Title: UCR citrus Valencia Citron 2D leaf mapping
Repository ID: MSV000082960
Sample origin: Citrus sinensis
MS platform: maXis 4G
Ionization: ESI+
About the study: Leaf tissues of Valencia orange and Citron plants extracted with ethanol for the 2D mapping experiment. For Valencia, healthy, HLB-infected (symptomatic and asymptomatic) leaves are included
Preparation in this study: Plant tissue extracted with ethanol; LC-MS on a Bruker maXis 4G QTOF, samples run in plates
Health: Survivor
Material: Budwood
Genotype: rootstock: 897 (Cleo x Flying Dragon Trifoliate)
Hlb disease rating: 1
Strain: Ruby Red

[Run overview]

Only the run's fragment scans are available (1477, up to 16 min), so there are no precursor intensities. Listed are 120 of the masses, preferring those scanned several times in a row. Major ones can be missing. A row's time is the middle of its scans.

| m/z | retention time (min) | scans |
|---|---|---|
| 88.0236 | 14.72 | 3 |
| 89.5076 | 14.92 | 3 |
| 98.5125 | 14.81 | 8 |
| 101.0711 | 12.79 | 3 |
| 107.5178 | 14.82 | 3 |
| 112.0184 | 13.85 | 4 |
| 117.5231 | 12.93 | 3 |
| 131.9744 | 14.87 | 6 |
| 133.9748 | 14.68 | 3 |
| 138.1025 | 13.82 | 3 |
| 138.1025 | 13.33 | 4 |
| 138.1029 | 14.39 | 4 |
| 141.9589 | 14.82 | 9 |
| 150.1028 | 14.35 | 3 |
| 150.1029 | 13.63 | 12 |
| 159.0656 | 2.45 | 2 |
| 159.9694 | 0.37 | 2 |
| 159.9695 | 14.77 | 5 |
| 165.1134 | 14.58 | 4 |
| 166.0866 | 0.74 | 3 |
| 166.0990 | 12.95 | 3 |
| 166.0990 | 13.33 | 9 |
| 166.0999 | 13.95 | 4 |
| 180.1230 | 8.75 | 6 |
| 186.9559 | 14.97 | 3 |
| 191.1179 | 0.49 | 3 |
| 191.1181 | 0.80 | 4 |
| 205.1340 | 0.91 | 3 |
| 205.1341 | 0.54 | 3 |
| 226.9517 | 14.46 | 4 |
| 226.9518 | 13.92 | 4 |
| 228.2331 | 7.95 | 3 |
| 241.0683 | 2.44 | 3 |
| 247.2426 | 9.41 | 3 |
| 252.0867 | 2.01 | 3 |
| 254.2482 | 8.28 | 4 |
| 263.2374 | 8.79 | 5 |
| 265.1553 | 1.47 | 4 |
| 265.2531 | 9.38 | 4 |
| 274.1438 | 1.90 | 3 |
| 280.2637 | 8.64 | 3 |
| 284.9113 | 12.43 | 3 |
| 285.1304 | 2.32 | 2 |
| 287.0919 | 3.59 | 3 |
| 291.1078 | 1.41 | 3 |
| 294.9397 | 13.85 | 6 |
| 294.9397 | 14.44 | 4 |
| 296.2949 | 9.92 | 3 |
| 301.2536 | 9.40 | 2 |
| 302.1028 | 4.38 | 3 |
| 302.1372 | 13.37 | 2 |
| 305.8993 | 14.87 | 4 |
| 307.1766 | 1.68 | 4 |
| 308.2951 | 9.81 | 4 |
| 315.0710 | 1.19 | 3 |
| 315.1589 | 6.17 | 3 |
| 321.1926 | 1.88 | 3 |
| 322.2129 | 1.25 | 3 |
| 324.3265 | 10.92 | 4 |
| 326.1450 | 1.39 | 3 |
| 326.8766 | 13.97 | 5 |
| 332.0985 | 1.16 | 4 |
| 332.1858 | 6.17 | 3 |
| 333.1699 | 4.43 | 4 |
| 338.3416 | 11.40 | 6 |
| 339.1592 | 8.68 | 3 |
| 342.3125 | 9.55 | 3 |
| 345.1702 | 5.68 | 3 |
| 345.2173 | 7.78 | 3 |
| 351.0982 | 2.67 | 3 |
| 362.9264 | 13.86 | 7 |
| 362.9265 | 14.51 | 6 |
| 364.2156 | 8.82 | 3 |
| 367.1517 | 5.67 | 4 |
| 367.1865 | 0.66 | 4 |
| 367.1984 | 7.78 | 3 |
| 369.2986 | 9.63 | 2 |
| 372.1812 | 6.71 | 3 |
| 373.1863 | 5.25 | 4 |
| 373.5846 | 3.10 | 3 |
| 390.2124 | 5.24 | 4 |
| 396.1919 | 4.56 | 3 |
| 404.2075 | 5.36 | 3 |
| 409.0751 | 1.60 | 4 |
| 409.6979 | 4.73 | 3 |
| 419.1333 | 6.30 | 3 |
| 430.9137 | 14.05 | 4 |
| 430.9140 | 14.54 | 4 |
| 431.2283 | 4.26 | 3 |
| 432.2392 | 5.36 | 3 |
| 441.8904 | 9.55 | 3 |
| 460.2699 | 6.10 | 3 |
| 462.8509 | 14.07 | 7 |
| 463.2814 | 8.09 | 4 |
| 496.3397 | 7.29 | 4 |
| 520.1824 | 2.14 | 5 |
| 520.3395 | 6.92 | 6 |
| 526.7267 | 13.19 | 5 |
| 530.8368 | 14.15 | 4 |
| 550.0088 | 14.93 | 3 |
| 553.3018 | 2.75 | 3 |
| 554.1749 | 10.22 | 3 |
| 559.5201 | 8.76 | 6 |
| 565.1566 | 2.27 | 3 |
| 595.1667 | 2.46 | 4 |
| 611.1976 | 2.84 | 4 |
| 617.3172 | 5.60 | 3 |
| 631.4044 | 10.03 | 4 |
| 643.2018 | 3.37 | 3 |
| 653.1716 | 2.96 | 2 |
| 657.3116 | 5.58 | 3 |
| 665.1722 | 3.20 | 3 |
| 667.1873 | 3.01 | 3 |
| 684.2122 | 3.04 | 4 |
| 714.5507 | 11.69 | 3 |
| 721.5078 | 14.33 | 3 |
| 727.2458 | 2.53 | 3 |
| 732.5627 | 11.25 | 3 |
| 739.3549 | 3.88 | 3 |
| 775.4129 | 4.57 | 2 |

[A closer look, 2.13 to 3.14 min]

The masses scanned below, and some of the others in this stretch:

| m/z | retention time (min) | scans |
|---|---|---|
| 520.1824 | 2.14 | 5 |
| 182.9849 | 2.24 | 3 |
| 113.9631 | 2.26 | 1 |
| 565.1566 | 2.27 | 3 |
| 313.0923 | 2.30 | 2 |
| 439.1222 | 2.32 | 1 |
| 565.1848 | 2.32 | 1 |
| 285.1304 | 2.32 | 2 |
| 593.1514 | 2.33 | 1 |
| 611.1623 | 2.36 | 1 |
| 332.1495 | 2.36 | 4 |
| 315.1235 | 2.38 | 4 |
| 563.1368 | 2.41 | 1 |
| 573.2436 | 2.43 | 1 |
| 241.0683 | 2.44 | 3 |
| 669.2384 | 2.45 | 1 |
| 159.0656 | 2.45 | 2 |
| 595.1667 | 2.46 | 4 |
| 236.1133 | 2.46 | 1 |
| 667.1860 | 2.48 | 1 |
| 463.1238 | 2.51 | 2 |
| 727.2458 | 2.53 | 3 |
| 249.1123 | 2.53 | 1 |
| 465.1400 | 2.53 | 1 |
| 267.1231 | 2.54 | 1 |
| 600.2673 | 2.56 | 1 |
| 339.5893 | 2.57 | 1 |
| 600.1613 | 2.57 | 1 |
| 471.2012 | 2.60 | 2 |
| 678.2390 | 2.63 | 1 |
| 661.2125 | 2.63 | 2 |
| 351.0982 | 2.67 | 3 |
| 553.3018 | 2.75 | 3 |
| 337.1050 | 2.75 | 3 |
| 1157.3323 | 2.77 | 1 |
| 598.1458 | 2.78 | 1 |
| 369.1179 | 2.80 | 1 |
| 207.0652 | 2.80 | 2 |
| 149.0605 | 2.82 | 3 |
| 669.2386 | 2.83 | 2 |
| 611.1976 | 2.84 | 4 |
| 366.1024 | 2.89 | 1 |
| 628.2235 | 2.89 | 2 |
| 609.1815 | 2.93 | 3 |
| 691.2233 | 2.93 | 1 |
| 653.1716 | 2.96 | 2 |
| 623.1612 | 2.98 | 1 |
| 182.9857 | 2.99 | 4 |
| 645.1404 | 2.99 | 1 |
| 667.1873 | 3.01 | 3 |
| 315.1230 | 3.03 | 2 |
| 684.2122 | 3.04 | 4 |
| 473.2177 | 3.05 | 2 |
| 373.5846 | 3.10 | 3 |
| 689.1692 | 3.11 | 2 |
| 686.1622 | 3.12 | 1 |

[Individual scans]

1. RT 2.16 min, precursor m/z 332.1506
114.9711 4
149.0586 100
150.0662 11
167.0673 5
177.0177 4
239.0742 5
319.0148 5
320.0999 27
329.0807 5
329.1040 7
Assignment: Tentative composition C18H22NO5+.
Fragment ions: 177.0177: C9H5O4+; 149.0586: C9H9O2+

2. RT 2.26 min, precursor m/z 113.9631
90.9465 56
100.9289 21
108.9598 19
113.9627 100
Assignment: Reads as inorganic or metal-containing ion. A better scan would help confirm this.

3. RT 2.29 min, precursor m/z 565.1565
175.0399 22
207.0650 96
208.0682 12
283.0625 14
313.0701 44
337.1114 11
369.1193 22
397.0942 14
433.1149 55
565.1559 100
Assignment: Likely formula C26H28O14 ([M+H]+, ion C26H29O14+).
Ranked candidates for C26H28O14 [M+H]+: O=c1cc(-c2ccc(O)cc2)oc2c(C3OC(CO)C(O)C(O)C3OC3OCC(O)C(O)C3O)c(O)cc(O)c12: 6%; O=c1cc(-c2ccc(O)cc2)oc2c(C3OC(CO)C(O)C(O)C3OC3OC(CO)C(O)C3O)c(O)cc(O)c12: 4%; other: 90%
Fragment ions: 565.1559: C26H29O14+ precursor; 433.1149: C21H21O10+; 397.0942: C21H17O8+; 369.1193: C17H21O9+; 337.1114: C13H21O10+; 313.0701: C17H13O6+; 283.0625: C16H11O5+; 207.0650: C11H11O4+; 175.0399: C10H7O3+

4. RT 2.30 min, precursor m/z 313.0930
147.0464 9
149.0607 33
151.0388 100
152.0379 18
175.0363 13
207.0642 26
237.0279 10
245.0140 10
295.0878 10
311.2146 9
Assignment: Tentative composition C14H17O8+.
Fragment ions: 207.0642: C11H11O4+; 151.0388: C8H7O3+; 149.0607: C9H9O2+

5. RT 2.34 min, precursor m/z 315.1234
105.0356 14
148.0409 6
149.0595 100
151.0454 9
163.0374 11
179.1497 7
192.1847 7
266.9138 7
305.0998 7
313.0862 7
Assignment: Likely formula C18H18O5 ([M+H]+, ion C18H19O5+).
Ranked candidates for C18H18O5 [M+H]+: Diethylene glycol dibenzoate, O=C(OCCOCCOC(=O)c1ccccc1)c1ccccc1: 36%; other: 64%
Fragment ions: 149.0595: C9H9O2+

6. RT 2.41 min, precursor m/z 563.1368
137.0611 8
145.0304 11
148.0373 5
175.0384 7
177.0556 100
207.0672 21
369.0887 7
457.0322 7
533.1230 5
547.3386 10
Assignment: Likely formula C26H26O14 ([M+H]+, ion C26H27O14+). A better scan would help confirm this.
Ranked candidates for C26H26O14 [M+H]+: COc1cc(C=CC(=O)C(O)(C(=O)O)C(O)(C(=O)O)C(=O)C=Cc2cc(OC)c(O)c(OC)c2)cc(OC)c1O: 8%; COc1cc(C=CC(=O)OC(C(=O)O)C(OC(=O)C=Cc2cc(OC)c(O)c(OC)c2)C(=O)O)cc(OC)c1O (in silico): 6%; other: 86%
Fragment ions: 207.0672: C11H11O4+; 177.0556: C10H9O3+; 175.0384: C10H7O3+; 137.0611: C8H9O2+

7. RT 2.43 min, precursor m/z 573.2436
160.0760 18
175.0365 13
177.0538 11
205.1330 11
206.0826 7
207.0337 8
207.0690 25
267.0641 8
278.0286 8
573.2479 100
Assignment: Tentative composition C29H37N2O10+. A better scan would help confirm this.
Fragment ions: 573.2479: C29H37N2O10+ precursor; 278.0286: C12H8NO7+; 267.0641: C16H11O4+; 206.0826: C11H12NO3+; 205.1330: C12H17N2O+; 177.0538: C10H9O3+; 175.0365: C5H7N2O5+; 160.0760: C10H10NO+

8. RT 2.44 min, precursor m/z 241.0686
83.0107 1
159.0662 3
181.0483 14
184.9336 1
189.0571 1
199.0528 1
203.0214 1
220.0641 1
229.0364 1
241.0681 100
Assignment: Likely triacetin, CC(=O)OCC(COC(C)=O)OC(C)=O (C9H14O6, [M+Na]+). Likely class: Glycerolipids.
Ranked candidates for C9H14O6 [M+Na]+: triacetin, CC(=O)OCC(COC(C)=O)OC(C)=O: 87%; other: 13%
Fragment ions: 241.0681: C9H14NaO6+ precursor; 181.0483: C7H10NaO4+; 159.0662: C7H11O4+; 83.0107: C2H4NaO2+

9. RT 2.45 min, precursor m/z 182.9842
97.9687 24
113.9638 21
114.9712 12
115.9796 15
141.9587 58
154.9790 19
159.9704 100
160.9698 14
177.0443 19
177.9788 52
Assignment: Reads as inorganic or metal-containing ion.

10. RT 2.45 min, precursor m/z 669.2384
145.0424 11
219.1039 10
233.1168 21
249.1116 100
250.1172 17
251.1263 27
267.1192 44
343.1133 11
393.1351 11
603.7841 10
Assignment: Tentative composition C31H41O16+.
Fragment ions: 343.1133: C26H15O+; 267.1192: C21H15+; 251.1263: C14H19O4+; 249.1116: C14H17O4+; 233.1168: C14H17O3+

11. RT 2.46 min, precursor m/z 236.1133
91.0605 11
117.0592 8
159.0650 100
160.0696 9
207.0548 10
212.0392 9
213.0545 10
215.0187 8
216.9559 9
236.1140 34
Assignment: Appears at about the same time as scan 8, and together they fit one molecule, C9H14O6, as [M+Na]+ there and [M+NH4]+ here. Likely triacetin, CC(=O)OCC(COC(C)=O)OC(C)=O (C9H14O6, [M+NH4]+). A better scan would help confirm this.
Ranked candidates for C9H14O6 [M+NH4]+: triacetin, CC(=O)OCC(COC(C)=O)OC(C)=O: 83%; other: 17%
Fragment ions: 236.1140: C9H18NO6+ precursor; 159.0650: C7H11O4+

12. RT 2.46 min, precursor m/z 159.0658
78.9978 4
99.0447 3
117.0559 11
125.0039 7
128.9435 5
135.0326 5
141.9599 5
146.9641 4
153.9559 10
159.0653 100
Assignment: Tentative composition C7H11O4+.

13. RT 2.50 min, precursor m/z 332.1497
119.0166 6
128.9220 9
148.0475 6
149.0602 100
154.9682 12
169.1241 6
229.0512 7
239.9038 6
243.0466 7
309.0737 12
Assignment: Tentative composition C18H22NO5+.
Fragment ions: 229.0512: C13H9O4+; 149.0602: C9H9O2+

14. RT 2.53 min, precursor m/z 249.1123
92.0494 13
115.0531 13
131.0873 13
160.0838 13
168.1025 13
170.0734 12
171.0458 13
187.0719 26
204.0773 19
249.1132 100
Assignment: Tentative composition C14H17O4+.

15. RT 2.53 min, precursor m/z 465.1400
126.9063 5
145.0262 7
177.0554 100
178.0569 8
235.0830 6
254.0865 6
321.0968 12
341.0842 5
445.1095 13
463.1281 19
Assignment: Tentative composition C22H25O11+.
Fragment ions: 341.0842: C15H17O9+; 321.0968: C16H17O7+; 235.0830: C9H15O7+; 177.0554: C10H9O3+

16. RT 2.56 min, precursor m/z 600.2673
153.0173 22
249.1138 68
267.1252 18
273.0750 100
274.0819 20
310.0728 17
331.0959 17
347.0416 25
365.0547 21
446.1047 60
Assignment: Likely Lyoniresinol 9'-glucoside, COc1cc(C2c3c(cc(OC)c(O)c3OC)CC(CO)C2COC2OC(CO)C(O)C(O)C2O)cc(OC)c1O or a close isomer (C28H38O13, [M+NH4]+). A better scan would help confirm this.
Ranked candidates for C28H38O13 [M+NH4]+: Lyoniresinol 9'-glucoside, COc1cc(C2c3c(cc(OC)c(O)c3OC)CC(CO)C2COC2OC(CO)C(O)C(O)C2O)cc(OC)c1O: 36%; Lyoniresinol 9-glucoside, COc1cc(C2c3c(cc(OC)c(O)c3OC)CC(COC3OC(CO)C(O)C(O)C3O)C2CO)cc(OC)c1O: 9%; other: 55%
Fragment ions: 310.0728: C17H12NO5+; 273.0750: C15H13O5+; 249.1138: C14H17O4+; 153.0173: C7H5O4+

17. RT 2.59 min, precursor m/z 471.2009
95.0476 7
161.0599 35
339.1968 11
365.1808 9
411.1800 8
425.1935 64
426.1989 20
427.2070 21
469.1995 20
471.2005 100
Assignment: Likely Limonin, CC1(C)OC2CC(=O)OCC23C1CC(=O)C1(C)C3CCC2(C)C(c3ccoc3)OC(=O)C3OC321 or a close isomer (C26H30O8, [M+H]+).
Ranked candidates for C26H30O8 [M+H]+: Limonin, CC1(C)OC2CC(=O)OCC23C1CC(=O)C1(C)C3CCC2(C)C(c3ccoc3)OC(=O)C3OC321: 35%; CC1(C)OC2CC(=O)OCC23C1CC(=O)C1(C)C3CCC2(C)C(c3ccco3)OC(=O)C3OC321: 19%; CC1(C)OC2CCC(=O)OC23C1CC(=O)C1(C)C3CCC2(C)C(c3ccoc3)OC(=O)C3OC321: 12%; CC1(O)CC2CC(=O)OCC23C1CC(=O)C1(C)C3CCC2(C)C(c3ccoc3)OC(=O)C3OC321: 7%; CC1(C)OC2CC(=O)OCC23C1C(=O)CC1(C)C3CCC2(C)C(c3ccoc3)OC(=O)C3OC321: 4%; other: 23%
Fragment ions: 471.2005: C26H31O8+ precursor; 425.1935: C25H29O6+; 411.1800: C24H27O6+; 339.1968: C22H27O3+; 161.0599: C10H9O2+

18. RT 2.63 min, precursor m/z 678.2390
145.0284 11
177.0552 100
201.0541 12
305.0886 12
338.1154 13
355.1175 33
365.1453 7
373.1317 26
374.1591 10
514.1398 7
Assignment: The ion is C32H40NO15+. A better scan would help confirm this.
Fragment ions: 374.1591: C20H24NO6+; 365.1453: C15H25O10+; 355.1175: C20H19O6+; 305.0886: C12H17O9+; 201.0541: C12H9O3+; 177.0552: C10H9O3+; 145.0284: C9H5O2+

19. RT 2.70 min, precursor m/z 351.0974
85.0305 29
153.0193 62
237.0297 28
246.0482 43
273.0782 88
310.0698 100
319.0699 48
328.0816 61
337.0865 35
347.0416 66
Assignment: Neutral losses: CH4O to 319.0699. Formula: undetermined. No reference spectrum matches.

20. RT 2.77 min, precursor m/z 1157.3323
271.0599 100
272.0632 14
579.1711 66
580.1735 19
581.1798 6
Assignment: Tentative composition C54H61O28+.
Fragment ions: 271.0599: C15H11O5+

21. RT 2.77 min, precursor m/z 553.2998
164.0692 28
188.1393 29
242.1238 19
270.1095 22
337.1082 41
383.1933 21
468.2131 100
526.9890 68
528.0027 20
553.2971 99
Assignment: Likely formula C30H40N4O6 ([M+H]+, ion C30H41N4O6+). A better scan would help confirm this.
Fragment ions: 553.2971: C30H41N4O6+ precursor; 468.2131: C25H30N3O6+; 337.1082: C20H17O5+; 270.1095: C11H16N3O5+; 188.1393: C8H18N3O2+

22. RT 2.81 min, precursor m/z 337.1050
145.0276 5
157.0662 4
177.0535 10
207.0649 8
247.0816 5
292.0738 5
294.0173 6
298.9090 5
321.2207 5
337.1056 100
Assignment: Tentative composition C18H18NaO5+. A better scan would help confirm this.

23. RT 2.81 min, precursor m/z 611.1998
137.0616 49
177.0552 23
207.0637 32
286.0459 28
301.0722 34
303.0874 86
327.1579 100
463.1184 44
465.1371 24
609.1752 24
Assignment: [M+H]+ of C28H34O15; a weak lead is Hesperidin, COc1ccc(C2CC(=O)c3c(O)cc(OC4OC(COC5OC(C)C(O)C(O)C5O)C(O)C(O)C4O)cc3O2)cc1O or something close to it. Likely class: Flavonoids.
Ranked candidates for C28H34O15 [M+H]+: Hesperidin, COc1ccc(C2CC(=O)c3c(O)cc(OC4OC(COC5OC(C)C(O)C(O)C5O)C(O)C(O)C4O)cc3O2)cc1O: 35%; Neohesperidin, COc1ccc(C2CC(=O)c3c(O)cc(OC4OC(CO)C(O)C(O)C4OC4OC(C)C(O)C(O)C4O)cc3O2)cc1O: 4%; Clematin, COc1cc(C2CC(=O)c3c(O)cc(OC4OC(COC5OC(C)C(O)C(O)C5O)C(O)C(O)C4O)cc3O2)ccc1O: 4%; COc1cc(O)cc(C2CC(=O)c3c(O)cc(OC4OC(CO)C(O)C(O)C4OC4OC(C)C(O)C(O)C4O)cc3O2)c1: 4%; other: 53%
Fragment ions: 465.1371: C22H25O11+; 327.1579: C20H23O4+; 303.0874: C16H15O6+; 301.0722: C16H13O6+; 207.0637: C11H11O4+; 177.0552: C10H9O3+

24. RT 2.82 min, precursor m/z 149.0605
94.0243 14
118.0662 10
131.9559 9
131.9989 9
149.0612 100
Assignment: Tentative composition C9H9O2+. A better scan would help confirm this.

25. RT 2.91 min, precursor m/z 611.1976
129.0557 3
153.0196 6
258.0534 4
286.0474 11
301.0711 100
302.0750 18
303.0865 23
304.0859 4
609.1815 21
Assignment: Likely Hesperidin, COc1ccc(C2CC(=O)c3c(O)cc(OC4OC(COC5OC(C)C(O)C(O)C5O)C(O)C(O)C4O)cc3O2)cc1O or a close isomer (C28H34O15, [M+H]+). Likely class: Flavonoids.
Ranked candidates for C28H34O15 [M+H]+: Hesperidin, COc1ccc(C2CC(=O)c3c(O)cc(OC4OC(COC5OC(C)C(O)C(O)C5O)C(O)C(O)C4O)cc3O2)cc1O: 34%; Neohesperidin, COc1ccc(C2CC(=O)c3c(O)cc(OC4OC(CO)C(O)C(O)C4OC4OC(C)C(O)C(O)C4O)cc3O2)cc1O: 4%; Clematin, COc1cc(C2CC(=O)c3c(O)cc(OC4OC(COC5OC(C)C(O)C(O)C5O)C(O)C(O)C4O)cc3O2)ccc1O: 4%; COc1ccc(C=CC(=O)c2c(O)cc(OC3OC(CO)C(O)C(O)C3OC3OC(C)C(O)C(O)C3O)cc2O)cc1O: 4%; other: 54%
Fragment ions: 303.0865: C16H15O6+; 301.0711: C16H13O6+; 153.0196: C7H5O4+

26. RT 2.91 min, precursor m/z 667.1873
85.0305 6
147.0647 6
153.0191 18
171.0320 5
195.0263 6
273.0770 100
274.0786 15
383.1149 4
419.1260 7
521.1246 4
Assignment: [M+H]+ of C30H34O17; a weak lead is 6''-O-Malonylnaringin, CC1OC(OC2C(Oc3cc(O)c4c(c3)OC(c3ccc(O)cc3)CC4=O)OC(COC(=O)CC(=O)O)C(O)C2O)C(O)C(O)C1O or something close to it. Likely class: Flavonoids.
Ranked candidates for C30H34O17 [M+H]+: 6''-O-Malonylnaringin, CC1OC(OC2C(Oc3cc(O)c4c(c3)OC(c3ccc(O)cc3)CC4=O)OC(COC(=O)CC(=O)O)C(O)C2O)C(O)C(O)C1O: 34%; other: 66%
Fragment ions: 521.1246: C24H25O13+; 383.1149: C21H19O7+; 273.0770: C15H13O5+; 153.0191: C7H5O4+; 147.0647: C6H11O4+

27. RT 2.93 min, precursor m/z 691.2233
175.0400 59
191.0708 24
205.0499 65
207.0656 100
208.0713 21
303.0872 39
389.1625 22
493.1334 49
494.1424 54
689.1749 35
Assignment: Likely formula C31H40O16 ([M+Na]+, ion C31H40NaO16+). This ion alone may not settle the call.
Fragment ions: 303.0872: C16H15O6+; 207.0656: C11H11O4+; 205.0499: C11H9O4+; 191.0708: C11H11O3+; 175.0400: C10H7O3+

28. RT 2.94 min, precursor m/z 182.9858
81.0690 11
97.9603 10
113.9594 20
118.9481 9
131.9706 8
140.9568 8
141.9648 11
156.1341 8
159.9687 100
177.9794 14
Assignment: Reads as inorganic or metal-containing ion. A better scan would help confirm this.

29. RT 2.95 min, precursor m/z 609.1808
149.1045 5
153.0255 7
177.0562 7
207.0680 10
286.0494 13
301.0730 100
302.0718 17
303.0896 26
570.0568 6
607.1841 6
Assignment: [M+H]+ of C28H32O15; a weak lead is Diosmin, COc1ccc(-c2cc(=O)c3c(O)cc(OC4OC(COC5OC(C)C(O)C(O)C5O)C(O)C(O)C4O)cc3o2)cc1O or something close to it. Likely class: Flavonoids.
Fragment ions: 303.0896: C9H19O11+; 301.0730: C16H13O6+; 177.0562: C10H9O3+

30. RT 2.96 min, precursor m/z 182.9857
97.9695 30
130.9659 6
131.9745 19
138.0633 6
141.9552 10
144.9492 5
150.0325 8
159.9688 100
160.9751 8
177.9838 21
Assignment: Reads as inorganic or metal-containing ion.

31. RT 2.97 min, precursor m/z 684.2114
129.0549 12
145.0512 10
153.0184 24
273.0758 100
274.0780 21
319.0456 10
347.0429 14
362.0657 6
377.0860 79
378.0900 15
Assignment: Elutes with scan 26, and together they fit one molecule, C30H34O17, as [M+H]+ there and [M+NH4]+ here. The ion is then C30H38NO17+.
Ranked candidates for C30H34O17 [M+NH4]+: 6''-O-Malonylnaringin, CC1OC(OC2C(Oc3cc(O)c4c(c3)OC(c3ccc(O)cc3)CC4=O)OC(COC(=O)CC(=O)O)C(O)C2O)C(O)C(O)C1O: 11%; CC1OC(Oc2ccc(C3CC(=O)c4c(O)cc(OC5OC(COC(=O)CC(=O)O)C(O)C(O)C5O)cc4O3)cc2)C(O)C(O)C1O (in silico): 4%; other: 85%
Fragment ions: 377.0860: C18H17O9+; 362.0657: C20H12NO6+; 319.0456: C15H11O8+; 273.0758: C15H13O5+; 153.0184: C7H5O4+; 129.0549: C6H9O3+

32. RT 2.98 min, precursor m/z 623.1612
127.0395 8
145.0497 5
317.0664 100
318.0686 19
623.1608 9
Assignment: [M+H]+ of C28H30O16; a weak lead is COc1cc(-c2oc3cc(O)cc(O)c3c(=O)c2OC2OC(COC(=O)CC(C)(O)CC(=O)O)C(O)C(O)C2O)ccc1O or something close to it.
Fragment ions: 623.1608: C28H31O16+ precursor; 317.0664: C16H13O7+; 145.0497: C6H9O4+; 127.0395: C6H7O3+

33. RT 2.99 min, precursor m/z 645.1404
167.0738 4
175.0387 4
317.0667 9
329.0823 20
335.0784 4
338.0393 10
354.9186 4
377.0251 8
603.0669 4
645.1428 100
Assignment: Comes out with scan 32, and together they fit one molecule, C28H30O16, as [M+H]+ there and [M+Na]+ here. That would make the ion C28H30NaO16+.
Fragment ions: 645.1428: C28H30NaO16+ precursor; 377.0251: C18H10NaO8+; 335.0784: C16H15O8+; 317.0667: C16H13O7+; 175.0387: C10H7O3+

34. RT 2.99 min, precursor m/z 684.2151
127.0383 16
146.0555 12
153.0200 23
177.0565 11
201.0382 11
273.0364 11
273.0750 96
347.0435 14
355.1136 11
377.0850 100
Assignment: Elutes with scan 26, and together they fit one molecule, C30H34O17, as [M+H]+ there and [M+NH4]+ here. The ion is then C30H38NO17+.
Fragment ions: 377.0850: C18H17O9+; 355.1136: C27H15O+; 347.0435: C9H15O14+; 273.0750: C15H13O5+; 201.0382: C8H9O6+; 127.0383: C6H7O3+

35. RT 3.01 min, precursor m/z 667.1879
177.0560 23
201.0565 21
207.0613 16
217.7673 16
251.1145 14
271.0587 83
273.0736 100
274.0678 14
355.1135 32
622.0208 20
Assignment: Tentative composition C30H35O17+.
Fragment ions: 355.1135: C27H15O+; 273.0736: C15H13O5+; 271.0587: C15H11O5+; 251.1145: C10H19O7+; 201.0565: C12H9O3+; 177.0560: C10H9O3+

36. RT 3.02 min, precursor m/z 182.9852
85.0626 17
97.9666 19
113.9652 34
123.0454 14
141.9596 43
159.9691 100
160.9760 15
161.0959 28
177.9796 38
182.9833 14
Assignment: Reads as inorganic or metal-containing ion.

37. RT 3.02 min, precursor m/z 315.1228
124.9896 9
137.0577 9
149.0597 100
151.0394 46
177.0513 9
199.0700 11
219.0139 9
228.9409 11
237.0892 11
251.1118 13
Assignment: Likely formula C18H18O5 ([M+H]+, ion C18H19O5+).
Ranked candidates for C18H18O5 [M+H]+: COc1ccc2c(c1)OC1c3cc(OC)c(OC)cc3OCC21: 14%; 2-(2,4-dimethoxyphenyl)-6-methoxy-2,3-dihydrochromen-4-one, COc1ccc(C2CC(=O)c3cc(OC)ccc3O2)c(OC)c1: 10%; 3-(3,4-dimethoxyphenyl)-7-methoxy-2,3-dihydrochromen-4-one, COc1ccc2c(c1)OCC(c1ccc(OC)c(OC)c1)C2=O: 6%; COc1ccc(C2COc3c(ccc(O)c3C)C2=O)cc1OC: 4%; other: 66%
Fragment ions: 237.0892: C16H13O2+; 151.0394: C8H7O3+; 149.0597: C9H9O2+

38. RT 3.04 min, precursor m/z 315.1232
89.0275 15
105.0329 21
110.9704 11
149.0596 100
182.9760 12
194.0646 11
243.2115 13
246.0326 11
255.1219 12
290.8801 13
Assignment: [M+H]+ of C18H18O5; best candidate, uncertain: Diethylene glycol dibenzoate, O=C(OCCOCCOC(=O)c1ccccc1)c1ccccc1.
Ranked candidates for C18H18O5 [M+H]+: Diethylene glycol dibenzoate, O=C(OCCOCCOC(=O)c1ccccc1)c1ccccc1: 52%; other: 48%
Fragment ions: 149.0596: C9H9O2+; 105.0329: C7H5O+

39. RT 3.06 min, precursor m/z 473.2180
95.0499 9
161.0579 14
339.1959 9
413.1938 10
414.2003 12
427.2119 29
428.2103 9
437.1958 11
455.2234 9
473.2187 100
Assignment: Tentative composition C26H33O8+.
Ranked candidates for C26H32O8 [M+H]+: CC1(C)OC2CC(=O)OCC23C1CC(O)C1(C)C3CCC2(C)C(c3ccoc3)OC(=O)C3OC321: 11%; Isoobacunoic acid, CC1(C)OC(CC(=O)O)C2(C)C1CC(=O)C1(C)C2CCC2(C)C(c3ccoc3)OC(=O)C3OC321: 10%; other: 79%
Fragment ions: 473.2187: C26H33O8+ precursor; 437.1958: C26H29O6+; 427.2119: C25H31O6+; 413.1938: C24H29O6+; 339.1959: C22H27O3+; 95.0499: C6H7O+

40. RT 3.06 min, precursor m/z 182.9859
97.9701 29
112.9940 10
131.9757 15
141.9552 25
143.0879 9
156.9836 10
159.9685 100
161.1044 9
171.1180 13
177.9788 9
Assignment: Reads as inorganic or metal-containing ion.

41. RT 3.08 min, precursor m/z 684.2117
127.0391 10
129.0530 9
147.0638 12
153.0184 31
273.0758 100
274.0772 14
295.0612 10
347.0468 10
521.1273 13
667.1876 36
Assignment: Elutes with scan 26, and together they fit one molecule, C30H34O17, as [M+H]+ there and [M+NH4]+ here. [M+NH4]+ of C30H34O17; a weak lead is 6''-O-Malonylnaringin, CC1OC(OC2C(Oc3cc(O)c4c(c3)OC(c3ccc(O)cc3)CC4=O)OC(COC(=O)CC(=O)O)C(O)C2O)C(O)C(O)C1O or something close to it. Likely class: Flavonoids.
Fragment ions: 667.1876: C30H35O17+; 521.1273: C24H25O13+; 295.0612: C17H11O5+; 273.0758: C15H13O5+; 153.0184: C7H5O4+; 147.0638: C6H11O4+; 127.0391: C6H7O3+

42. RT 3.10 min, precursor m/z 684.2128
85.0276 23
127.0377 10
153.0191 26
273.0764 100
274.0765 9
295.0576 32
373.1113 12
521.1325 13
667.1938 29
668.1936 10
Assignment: Elutes with scan 26, and together they fit one molecule, C30H34O17, as [M+H]+ there and [M+NH4]+ here. [M+NH4]+ of C30H34O17; a weak lead is 6''-O-Malonylnaringin, CC1OC(OC2C(Oc3cc(O)c4c(c3)OC(c3ccc(O)cc3)CC4=O)OC(COC(=O)CC(=O)O)C(O)C2O)C(O)C(O)C1O or something close to it. Likely class: Flavonoids.
Fragment ions: 373.1113: C16H21O10+; 295.0576: C17H11O5+; 274.0765: C7H16NO10+; 273.0764: C15H13O5+; 153.0191: C7H5O4+; 127.0377: C6H7O3+; 85.0276: C4H5O2+

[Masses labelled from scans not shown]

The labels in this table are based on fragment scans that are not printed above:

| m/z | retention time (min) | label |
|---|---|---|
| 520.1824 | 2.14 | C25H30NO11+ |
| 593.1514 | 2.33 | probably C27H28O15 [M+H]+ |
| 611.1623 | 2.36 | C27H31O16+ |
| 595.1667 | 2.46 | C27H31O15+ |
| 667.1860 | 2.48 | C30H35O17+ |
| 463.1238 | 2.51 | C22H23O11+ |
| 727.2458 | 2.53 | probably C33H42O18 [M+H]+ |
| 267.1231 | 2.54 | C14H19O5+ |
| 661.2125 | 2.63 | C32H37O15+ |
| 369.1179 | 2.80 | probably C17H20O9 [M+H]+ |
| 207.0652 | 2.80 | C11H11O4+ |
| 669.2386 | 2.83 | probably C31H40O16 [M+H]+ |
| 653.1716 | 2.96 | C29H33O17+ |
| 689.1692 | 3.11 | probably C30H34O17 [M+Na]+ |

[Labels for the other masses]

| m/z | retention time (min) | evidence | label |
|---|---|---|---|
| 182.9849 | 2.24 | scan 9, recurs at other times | probably an inorganic or metal-containing ion (perhaps background, or a peak's tail) |
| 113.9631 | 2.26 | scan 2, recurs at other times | probably an inorganic or metal-containing ion (perhaps background, or a peak's tail) |
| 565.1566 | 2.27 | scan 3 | probably C26H28O14 [M+H]+ |
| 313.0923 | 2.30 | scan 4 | tentatively C14H17O8+ |
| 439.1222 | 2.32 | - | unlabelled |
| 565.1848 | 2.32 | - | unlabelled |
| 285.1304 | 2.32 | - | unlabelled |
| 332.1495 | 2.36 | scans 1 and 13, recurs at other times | tentatively C18H22NO5+ (perhaps background, or a peak's tail) |
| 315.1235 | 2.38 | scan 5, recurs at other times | probably C18H18O5 [M+H]+ (perhaps background, or a peak's tail) |
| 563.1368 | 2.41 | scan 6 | probably C26H26O14 [M+H]+ |
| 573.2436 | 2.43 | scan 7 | tentatively C29H37N2O10+ |
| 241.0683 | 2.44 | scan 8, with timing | probably [M+Na]+ of the molecule that gives 236.1133 (likely triacetin) |
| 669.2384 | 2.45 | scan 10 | tentatively C31H41O16+ |
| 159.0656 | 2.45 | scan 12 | tentatively C7H11O4+ |
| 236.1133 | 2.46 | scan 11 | likely triacetin, C9H14O6 [M+NH4]+ |
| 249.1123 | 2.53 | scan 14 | tentatively C14H17O4+ |
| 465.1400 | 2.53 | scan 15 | tentatively C22H25O11+ |
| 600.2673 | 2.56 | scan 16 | likely Lyoniresinol 9'-glucoside or an isomer, C28H38O13 [M+NH4]+ |
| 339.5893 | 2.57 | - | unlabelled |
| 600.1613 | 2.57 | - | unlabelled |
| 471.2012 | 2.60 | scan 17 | likely Limonin or an isomer, C26H30O8 [M+H]+ |
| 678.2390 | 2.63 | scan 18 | probably C32H40NO15+ |
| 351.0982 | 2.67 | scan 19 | unlabelled |
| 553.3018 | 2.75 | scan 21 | probably C30H40N4O6 [M+H]+ |
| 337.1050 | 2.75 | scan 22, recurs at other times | tentatively C18H18NaO5+ (perhaps background, or a peak's tail) |
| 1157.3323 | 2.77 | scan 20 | tentatively C54H61O28+ |
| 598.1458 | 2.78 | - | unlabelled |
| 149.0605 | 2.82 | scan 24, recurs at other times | tentatively C9H9O2+ (perhaps background, or a peak's tail) |
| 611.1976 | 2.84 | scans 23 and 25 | likely Hesperidin or an isomer, C28H34O15 [M+H]+ |
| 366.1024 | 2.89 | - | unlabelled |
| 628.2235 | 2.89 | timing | probably [M+NH4]+ of the molecule that gives 611.1976 (likely Hesperidin or an isomer) |
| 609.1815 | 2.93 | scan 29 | tentatively Diosmin or an isomer, C28H32O15 [M+H]+ |
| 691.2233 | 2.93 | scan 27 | probably C31H40O16 [M+Na]+ |
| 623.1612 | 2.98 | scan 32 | tentatively COc1cc(-c2oc3cc(O)cc(O)c3c(=O)c2OC2OC(COC(=O)CC(C)(O)CC(=O)O)C(O)C(O)C2O)ccc1O or an isomer, C28H30O16 [M+H]+ |
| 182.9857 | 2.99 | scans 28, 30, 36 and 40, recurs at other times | probably an inorganic or metal-containing ion (perhaps background, or a peak's tail) |
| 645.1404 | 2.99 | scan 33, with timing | probably [M+Na]+ of the molecule that gives 623.1612 (C28H30O16) |
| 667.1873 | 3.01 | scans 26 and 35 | tentatively 6''-O-Malonylnaringin or an isomer, C30H34O17 [M+H]+ |
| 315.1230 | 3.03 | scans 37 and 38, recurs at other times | tentatively Diethylene glycol dibenzoate, C18H18O5 [M+H]+, usually a lab contaminant (perhaps background, or a peak's tail) |
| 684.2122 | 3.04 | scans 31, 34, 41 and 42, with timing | probably [M+NH4]+ of the molecule that gives 667.1873 (tentatively 6''-O-Malonylnaringin or an isomer) |
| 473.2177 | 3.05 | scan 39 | tentatively C26H33O8+ |
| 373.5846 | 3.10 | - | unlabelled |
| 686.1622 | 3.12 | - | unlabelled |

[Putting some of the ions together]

- At 2.46 min, 2 masses probably come from one molecule, likely triacetin (C9H14O6): 236.1133 [M+NH4]+ and 241.0683 [M+Na]+.
- At 2.84 min, 2 masses probably come from one molecule, likely Hesperidin or an isomer (C28H34O15): 611.1976 [M+H]+ and 628.2235 [M+NH4]+.
- At 2.98 min, 2 masses probably come from one molecule, tentatively COc1cc(-c2oc3cc(O)cc(O)c3c(=O)c2OC2OC(COC(=O)CC(C)(O)CC(=O)O)C(O)C(O)C2O)ccc1O or an isomer (C28H30O16): 623.1612 [M+H]+ and 645.1404 [M+Na]+.
- At 3.01 min, 2 masses probably come from one molecule, tentatively 6''-O-Malonylnaringin or an isomer (C30H34O17): 667.1873 [M+H]+ and 684.2122 [M+NH4]+.